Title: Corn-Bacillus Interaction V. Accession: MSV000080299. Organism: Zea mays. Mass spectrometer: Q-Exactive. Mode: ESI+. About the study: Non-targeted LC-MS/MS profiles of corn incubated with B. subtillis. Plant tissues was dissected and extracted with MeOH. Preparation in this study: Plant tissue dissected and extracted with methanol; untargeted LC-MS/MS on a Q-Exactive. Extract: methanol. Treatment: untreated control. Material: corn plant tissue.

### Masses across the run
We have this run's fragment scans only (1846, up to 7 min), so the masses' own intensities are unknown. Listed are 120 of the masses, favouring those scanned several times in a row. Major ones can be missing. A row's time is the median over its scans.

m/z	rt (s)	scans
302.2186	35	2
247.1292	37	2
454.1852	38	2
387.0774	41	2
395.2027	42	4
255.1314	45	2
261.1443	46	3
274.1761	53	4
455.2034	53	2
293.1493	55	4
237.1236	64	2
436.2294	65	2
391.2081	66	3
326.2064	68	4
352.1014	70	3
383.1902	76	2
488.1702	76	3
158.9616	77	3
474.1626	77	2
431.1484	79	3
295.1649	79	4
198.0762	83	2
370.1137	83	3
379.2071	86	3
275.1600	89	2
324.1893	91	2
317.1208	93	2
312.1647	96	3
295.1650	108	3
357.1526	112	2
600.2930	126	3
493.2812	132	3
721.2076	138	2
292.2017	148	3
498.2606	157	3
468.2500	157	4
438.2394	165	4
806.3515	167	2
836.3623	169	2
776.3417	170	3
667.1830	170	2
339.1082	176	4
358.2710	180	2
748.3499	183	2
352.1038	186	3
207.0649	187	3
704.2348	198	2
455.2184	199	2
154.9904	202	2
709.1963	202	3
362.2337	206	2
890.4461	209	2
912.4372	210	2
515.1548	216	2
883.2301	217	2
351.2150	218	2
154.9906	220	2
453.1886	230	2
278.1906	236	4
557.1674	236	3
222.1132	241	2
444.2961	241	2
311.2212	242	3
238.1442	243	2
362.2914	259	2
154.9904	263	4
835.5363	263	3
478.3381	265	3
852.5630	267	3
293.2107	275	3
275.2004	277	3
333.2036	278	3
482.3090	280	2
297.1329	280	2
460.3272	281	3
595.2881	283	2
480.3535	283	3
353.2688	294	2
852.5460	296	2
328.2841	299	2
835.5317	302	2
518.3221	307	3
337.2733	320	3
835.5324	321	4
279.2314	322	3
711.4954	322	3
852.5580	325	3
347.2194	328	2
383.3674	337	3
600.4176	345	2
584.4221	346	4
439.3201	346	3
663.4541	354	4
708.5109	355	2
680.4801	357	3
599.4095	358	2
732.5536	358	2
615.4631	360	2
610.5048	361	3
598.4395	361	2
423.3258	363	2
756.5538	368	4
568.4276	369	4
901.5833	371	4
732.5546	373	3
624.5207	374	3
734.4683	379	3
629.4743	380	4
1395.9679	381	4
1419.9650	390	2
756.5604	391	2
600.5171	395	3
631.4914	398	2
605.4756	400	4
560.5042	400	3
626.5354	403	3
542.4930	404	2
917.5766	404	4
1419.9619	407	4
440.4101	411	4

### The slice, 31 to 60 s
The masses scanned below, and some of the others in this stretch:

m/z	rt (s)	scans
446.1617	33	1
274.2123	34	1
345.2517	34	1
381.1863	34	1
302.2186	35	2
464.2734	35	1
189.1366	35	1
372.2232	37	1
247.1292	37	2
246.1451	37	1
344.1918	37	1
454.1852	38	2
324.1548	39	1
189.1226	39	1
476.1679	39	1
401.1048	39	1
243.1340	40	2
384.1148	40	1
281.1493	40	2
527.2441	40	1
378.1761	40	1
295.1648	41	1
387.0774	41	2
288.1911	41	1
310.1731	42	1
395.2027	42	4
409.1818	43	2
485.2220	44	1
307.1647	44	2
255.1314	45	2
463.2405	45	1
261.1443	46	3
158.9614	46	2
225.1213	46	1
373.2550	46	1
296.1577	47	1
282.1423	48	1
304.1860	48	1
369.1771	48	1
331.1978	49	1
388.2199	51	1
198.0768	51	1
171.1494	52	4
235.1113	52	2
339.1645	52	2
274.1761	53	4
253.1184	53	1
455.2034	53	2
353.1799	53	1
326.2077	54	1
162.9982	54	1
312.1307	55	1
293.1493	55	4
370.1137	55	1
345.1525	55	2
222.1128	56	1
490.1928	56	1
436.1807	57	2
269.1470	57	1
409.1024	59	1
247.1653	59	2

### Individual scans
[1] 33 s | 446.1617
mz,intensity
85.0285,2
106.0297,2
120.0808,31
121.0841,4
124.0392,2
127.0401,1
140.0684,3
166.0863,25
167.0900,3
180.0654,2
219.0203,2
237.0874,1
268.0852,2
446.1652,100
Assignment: Low-mass fragments fit 120.0808 C8H10N+, 85.0285 C4H5O2+.

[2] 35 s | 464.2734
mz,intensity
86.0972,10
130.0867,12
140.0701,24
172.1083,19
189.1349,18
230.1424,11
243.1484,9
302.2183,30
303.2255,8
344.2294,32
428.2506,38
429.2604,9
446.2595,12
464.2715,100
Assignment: Mass differences fit 2 H2O to 428.2506. Low-mass fragments fit 86.0972 C5H12N+.

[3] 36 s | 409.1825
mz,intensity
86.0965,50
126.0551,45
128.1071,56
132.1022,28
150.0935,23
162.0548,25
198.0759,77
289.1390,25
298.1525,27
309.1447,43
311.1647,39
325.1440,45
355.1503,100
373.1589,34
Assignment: Best ion formula, uncertain: C16H29N2O10+. Confidence 0.70.
Ranked candidates for C16H28N2O10 [M+H]+:
N-(1-deoxyfructos-1-yl)-isoleucyl-aspartate, CCC(C)C(NCC1(O)OCC(O)C(O)C1O)C(=O)NC(CC(=O)O)C(=O)O 40%
none of these 60%
Peak assignments:
373.1589 C16H25N2O8+ loss of 2 H2O
355.1503 C16H23N2O7+ loss of 3 H2O
309.1447 C15H21N2O5+
298.1525 C14H22N2O5+•
289.1390 C12H21N2O6+
198.0759 C9H12NO4+
162.0548 C9H8NO2+
132.1022 C6H14NO2+
128.1071 C7H14NO+
126.0551 C6H8NO2+
86.0965 C5H12N+

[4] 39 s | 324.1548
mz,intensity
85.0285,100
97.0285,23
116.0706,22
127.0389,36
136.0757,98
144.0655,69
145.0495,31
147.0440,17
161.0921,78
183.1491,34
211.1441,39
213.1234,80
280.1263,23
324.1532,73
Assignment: Candidate ion formulas, none certain: C15H22N3O5+ 0.79. If right, neutral C15H21N3O5, [M+H]+. Assuming C15H22N3O5+: fragment formulas: 213.1234 C10H17N2O3+, 211.1441 C11H19N2O2+, 183.1491 C10H19N2O+, 161.0921 C6H13N2O3+, 147.0440 C9H7O2+, 145.0495 C6H9O4+, 144.0655 C6H10NO3+, 136.0757 C8H10NO+, 127.0389 C6H7O3+, 116.0706 C5H10NO2+, 97.0285 C5H5O2+, 85.0285 C4H5O2+.

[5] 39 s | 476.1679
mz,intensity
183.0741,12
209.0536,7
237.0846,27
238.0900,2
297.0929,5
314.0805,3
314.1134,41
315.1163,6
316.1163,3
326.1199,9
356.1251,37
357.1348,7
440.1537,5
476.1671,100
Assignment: Mass differences fit C6H10O5 to 314.1134. Candidate ion formulas, none certain: C25H27NNaO7+ 0.33; C20H31NO10P+ 0.13.

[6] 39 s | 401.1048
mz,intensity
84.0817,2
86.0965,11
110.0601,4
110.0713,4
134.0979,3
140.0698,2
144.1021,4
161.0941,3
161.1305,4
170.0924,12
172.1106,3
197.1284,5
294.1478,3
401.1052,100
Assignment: Low-mass fragments fit 86.0965 C5H12N+, 84.0817 C5H10N+.

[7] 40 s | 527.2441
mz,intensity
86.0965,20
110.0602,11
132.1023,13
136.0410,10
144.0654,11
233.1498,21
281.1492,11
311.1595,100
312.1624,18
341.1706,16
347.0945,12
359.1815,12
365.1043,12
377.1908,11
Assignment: Low-mass fragments fit 144.0654 C6H10NO3+, 86.0965 C5H12N+.

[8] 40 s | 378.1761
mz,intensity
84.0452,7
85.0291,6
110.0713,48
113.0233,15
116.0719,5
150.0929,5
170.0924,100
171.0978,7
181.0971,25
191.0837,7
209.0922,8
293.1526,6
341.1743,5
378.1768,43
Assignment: Best ion formula, uncertain: C16H28NO9+. This ion alone may not settle the call.

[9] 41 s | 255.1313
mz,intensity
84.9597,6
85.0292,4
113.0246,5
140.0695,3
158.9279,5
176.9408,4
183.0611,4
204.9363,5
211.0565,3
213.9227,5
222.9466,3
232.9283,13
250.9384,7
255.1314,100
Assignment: Composition C10H20N2NaO4+; not identified further. This ion alone may not settle the call.

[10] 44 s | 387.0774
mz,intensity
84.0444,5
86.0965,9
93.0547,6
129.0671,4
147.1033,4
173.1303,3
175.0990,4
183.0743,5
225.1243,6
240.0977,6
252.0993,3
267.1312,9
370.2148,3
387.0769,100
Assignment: Low-mass fragments fit 93.0547 C3H9O3+, 86.0965 C5H12N+, 84.0444 C4H6NO+.

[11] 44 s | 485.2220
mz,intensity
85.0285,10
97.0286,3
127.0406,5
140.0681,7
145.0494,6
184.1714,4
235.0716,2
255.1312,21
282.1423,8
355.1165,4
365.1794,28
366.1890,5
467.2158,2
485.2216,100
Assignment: Mass differences fit C8H13NO5 to 282.1423. Low-mass fragments fit 85.0285 C4H5O2+.

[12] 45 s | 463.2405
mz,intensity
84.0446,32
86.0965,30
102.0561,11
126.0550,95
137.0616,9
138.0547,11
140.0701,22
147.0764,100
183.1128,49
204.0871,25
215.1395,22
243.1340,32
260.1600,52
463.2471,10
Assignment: Best ion formula, uncertain: C19H35N4O9+. Confidence 0.59.
Peak assignments:
260.1600 C11H22N3O4+
243.1340 C11H19N2O4+
215.1395 C10H19N2O3+
204.0871 C8H14NO5+
183.1128 C9H15N2O2+
147.0764 C5H11N2O3+
140.0701 C7H10NO2+
138.0547 C7H8NO2+
126.0550 C6H8NO2+
102.0561 C4H8NO2+
86.0965 C5H12N+
84.0446 C4H6NO+

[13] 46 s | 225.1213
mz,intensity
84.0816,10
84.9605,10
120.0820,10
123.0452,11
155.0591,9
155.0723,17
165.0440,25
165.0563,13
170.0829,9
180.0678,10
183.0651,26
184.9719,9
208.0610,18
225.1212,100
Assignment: Composition C9H18N2NaO3+; not identified further. This ion alone may not settle the call.

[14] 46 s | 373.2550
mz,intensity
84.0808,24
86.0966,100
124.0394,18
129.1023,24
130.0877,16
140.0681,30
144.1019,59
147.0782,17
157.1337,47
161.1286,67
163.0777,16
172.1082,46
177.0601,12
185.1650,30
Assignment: Low-mass fragments fit 86.0966 C5H12N+, 84.0808 C5H10N+.

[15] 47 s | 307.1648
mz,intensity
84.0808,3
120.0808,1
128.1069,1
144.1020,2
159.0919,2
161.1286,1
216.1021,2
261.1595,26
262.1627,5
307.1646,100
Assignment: Best ion formula, uncertain: C16H23N2O4+. This scan alone may not settle the call. Confidence 0.83.
Peak assignments:
307.1646 C16H23N2O4+ (precursor)
261.1595 C15H21N2O2+ loss of CH2O2
216.1021 C13H14NO2+ loss of C3H9NO2
161.1286 C7H17N2O2+
159.0919 C10H11N2+
144.1020 C7H14NO2+
128.1069 C7H14NO+
120.0808 C8H10N+
84.0808 C5H10N+

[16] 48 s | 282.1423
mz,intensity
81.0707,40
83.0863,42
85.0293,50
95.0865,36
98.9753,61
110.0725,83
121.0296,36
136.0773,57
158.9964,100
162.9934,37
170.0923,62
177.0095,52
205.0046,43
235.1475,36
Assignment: Low-mass fragments fit 95.0865 C7H11+, 85.0293 C4H5O2+, 83.0863 C6H11+, 81.0707 C6H9+.

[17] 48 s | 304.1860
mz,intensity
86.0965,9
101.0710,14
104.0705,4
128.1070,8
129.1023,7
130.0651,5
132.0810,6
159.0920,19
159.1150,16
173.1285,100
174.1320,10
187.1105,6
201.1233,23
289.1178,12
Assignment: Likely formula C13H25N3O5 ([M+H]+, ion C13H26N3O5+). Confidence 0.80.
Peak assignments:
201.1233 C9H17N2O3+
173.1285 C8H17N2O2+
159.0920 C10H11N2+
132.0810 C9H10N+
130.0651 C9H8N+
129.1023 C6H13N2O+
128.1070 C7H14NO+
104.0705 C4H10NO2+
101.0710 C4H9N2O+
86.0965 C5H12N+

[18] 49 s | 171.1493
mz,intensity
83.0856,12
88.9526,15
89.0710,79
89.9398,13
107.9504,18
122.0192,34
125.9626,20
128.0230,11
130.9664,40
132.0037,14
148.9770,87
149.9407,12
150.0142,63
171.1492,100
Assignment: Best ion formula, uncertain: C9H19N2O+. This scan alone may not settle the call. Some main peaks are unassigned, so the spectrum may be mixed.

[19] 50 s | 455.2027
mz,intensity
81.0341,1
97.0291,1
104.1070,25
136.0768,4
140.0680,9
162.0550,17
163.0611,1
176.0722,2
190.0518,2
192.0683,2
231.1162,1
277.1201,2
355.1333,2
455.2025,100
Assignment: Low-mass fragments fit 136.0768 C8H10NO+, 104.1070 C5H14NO+, 97.0291 C5H5O2+, 81.0341 C5H5O+.

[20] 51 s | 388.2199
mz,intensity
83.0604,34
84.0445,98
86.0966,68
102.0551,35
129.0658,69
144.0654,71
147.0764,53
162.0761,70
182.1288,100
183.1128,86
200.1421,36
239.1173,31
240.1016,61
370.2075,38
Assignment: Likely formula C16H29N5O6 ([M+H]+, ion C16H30N5O6+). This scan alone may not settle the call. Confidence 0.78.
Peak assignments:
370.2075 C16H28N5O5+ loss of H2O
239.1173 C15H15N2O+
200.1421 C14H18N+
183.1128 C9H15N2O2+
182.1288 C9H16N3O+
162.0761 C6H12NO4+
147.0764 C5H11N2O3+
144.0654 C6H10NO3+
129.0658 C5H9N2O2+
102.0551 C4H8NO2+
86.0966 C5H12N+
84.0445 C4H6NO+
83.0604 C4H7N2+

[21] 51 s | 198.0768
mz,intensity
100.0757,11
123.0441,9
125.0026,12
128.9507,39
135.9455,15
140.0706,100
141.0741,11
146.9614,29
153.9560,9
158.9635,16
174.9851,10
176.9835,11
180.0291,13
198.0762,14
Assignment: Best ion formula, uncertain: C9H12NO4+. This scan alone may not settle the call. Some main peaks are unassigned, so the spectrum may be mixed.

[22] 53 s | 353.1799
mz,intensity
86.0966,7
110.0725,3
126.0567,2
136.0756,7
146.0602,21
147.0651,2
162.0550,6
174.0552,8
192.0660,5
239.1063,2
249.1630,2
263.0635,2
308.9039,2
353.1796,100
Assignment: Low-mass fragments fit 86.0966 C5H12N+.

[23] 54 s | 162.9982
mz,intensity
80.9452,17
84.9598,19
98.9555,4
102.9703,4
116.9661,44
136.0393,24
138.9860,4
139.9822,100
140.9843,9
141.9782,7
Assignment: Reads as inorganic or metal-containing ion. Confidence 0.80.

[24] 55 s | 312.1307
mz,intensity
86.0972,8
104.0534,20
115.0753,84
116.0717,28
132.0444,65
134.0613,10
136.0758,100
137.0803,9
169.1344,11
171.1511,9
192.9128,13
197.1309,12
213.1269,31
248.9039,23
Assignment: Best ion formula, uncertain: C11H22NO9+. The call may need more than this one scan. Confidence 0.64.
Peak assignments:
115.0753 C6H11O2+

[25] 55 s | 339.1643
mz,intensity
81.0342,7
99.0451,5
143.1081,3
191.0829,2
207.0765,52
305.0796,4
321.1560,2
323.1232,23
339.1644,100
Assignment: Low-mass fragments fit 99.0451 C5H7O2+, 81.0342 C5H5O+.

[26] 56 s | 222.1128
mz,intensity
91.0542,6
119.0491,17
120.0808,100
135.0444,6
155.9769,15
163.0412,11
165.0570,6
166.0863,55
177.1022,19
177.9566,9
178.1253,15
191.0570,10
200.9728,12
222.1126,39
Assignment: Likely formula C12H15NO3 ([M+H]+, ion C12H16NO3+). This scan alone may not settle the call. Confidence 0.89.
Peak assignments:
222.1126 C12H16NO3+ (precursor)
166.0863 C9H12NO2+ loss of C3H4O
135.0444 C8H7O2+ loss of C4H9NO
120.0808 C8H10N+
119.0491 C8H7O+
91.0542 C7H7+

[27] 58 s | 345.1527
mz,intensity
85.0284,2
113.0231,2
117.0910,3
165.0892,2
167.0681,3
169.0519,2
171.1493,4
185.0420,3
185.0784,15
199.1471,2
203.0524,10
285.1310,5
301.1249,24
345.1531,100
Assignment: Mass differences fit C2H4O2 to 285.1310. Low-mass fragments fit 113.0231 C5H5O3+, 85.0284 C4H5O2+.

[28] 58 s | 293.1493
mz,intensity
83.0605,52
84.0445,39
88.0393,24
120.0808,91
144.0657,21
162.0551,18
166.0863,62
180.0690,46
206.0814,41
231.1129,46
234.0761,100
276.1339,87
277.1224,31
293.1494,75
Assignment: Best ion formula, uncertain: C15H21N2O4+. Confidence 0.56.
Peak assignments:
293.1494 C15H21N2O4+ (precursor)
234.0761 C12H12NO4+ loss of C3H9N
231.1129 C13H15N2O2+ loss of C2H6O2
206.0814 C11H12NO3+ loss of C4H9NO
180.0690 C12H8N2+•
166.0863 C9H12NO2+
162.0551 C9H8NO2+
144.0657 C6H10NO3+
120.0808 C8H10N+
88.0393 C3H6NO2+
84.0445 C4H6NO+
83.0605 C4H7N2+

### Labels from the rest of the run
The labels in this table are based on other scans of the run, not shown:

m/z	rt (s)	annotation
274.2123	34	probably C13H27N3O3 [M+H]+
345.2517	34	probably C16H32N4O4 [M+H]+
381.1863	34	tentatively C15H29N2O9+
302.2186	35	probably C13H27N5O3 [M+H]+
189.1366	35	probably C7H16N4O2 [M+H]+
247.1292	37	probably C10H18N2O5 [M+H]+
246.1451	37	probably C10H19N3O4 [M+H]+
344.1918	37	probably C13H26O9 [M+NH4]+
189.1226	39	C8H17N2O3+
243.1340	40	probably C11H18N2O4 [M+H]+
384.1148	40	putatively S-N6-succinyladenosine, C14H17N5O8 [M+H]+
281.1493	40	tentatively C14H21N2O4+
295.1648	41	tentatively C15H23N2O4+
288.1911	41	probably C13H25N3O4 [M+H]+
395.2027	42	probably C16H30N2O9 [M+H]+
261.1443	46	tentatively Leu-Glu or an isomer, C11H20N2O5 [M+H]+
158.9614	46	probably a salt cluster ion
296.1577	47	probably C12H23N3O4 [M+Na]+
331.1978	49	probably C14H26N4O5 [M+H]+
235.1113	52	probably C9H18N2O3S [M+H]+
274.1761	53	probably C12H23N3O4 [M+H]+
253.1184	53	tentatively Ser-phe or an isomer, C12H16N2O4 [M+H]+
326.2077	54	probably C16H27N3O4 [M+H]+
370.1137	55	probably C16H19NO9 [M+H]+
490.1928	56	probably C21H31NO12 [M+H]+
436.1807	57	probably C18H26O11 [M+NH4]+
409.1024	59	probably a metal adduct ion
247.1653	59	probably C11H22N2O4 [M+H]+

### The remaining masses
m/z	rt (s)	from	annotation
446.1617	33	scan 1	unknown
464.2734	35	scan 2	unknown
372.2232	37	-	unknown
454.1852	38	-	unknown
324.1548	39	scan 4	unknown
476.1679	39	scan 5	unknown
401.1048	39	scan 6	unknown
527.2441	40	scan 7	unknown
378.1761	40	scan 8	tentatively C16H28NO9+
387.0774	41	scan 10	unknown
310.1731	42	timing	probably [M+Na]+ of the molecule that gives 288.1911 (C13H25N3O4)
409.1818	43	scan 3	tentatively C16H29N2O10+
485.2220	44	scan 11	unknown
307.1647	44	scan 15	tentatively C16H23N2O4+
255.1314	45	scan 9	probably C10H20N2NaO4+
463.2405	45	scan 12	tentatively C19H35N4O9+
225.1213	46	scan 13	probably C9H18N2NaO3+
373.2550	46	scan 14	unknown
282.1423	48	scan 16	unknown
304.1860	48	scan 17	probably C13H25N3O5 [M+H]+
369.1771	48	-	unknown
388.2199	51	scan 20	probably C16H29N5O6 [M+H]+
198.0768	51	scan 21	tentatively C9H12NO4+ (the spectrum may be mixed)
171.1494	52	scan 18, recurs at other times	tentatively C9H19N2O+ (the spectrum may be mixed) (perhaps background, or a peak's tail)
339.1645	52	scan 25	unknown
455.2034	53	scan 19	unknown
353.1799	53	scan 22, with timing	probably [M+Na]+ of the molecule that gives 331.1978 (C14H26N4O5)
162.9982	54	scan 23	probably an inorganic or metal-containing ion
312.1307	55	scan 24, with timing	tentatively C11H22NO9+, though it may just be [M+K]+ of the molecule that gives 274.1761 (C12H23N3O4)
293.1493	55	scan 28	tentatively C15H21N2O4+
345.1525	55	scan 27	unknown
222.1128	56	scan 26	probably C12H15NO3 [M+H]+
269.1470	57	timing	probably [M+Na]+ of the molecule that gives 247.1653 (C11H22N2O4)

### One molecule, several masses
- At 41 s, 2 masses probably come from one molecule, C13H25N3O4: 288.1911 [M+H]+ and 310.1731 [M+Na]+.
- At 49 s, 2 masses probably come from one molecule, C14H26N4O5: 331.1978 [M+H]+ and 353.1799 [M+Na]+.
- At 59 s, 2 masses probably come from one molecule, C11H22N2O4: 247.1653 [M+H]+ and 269.1470 [M+Na]+.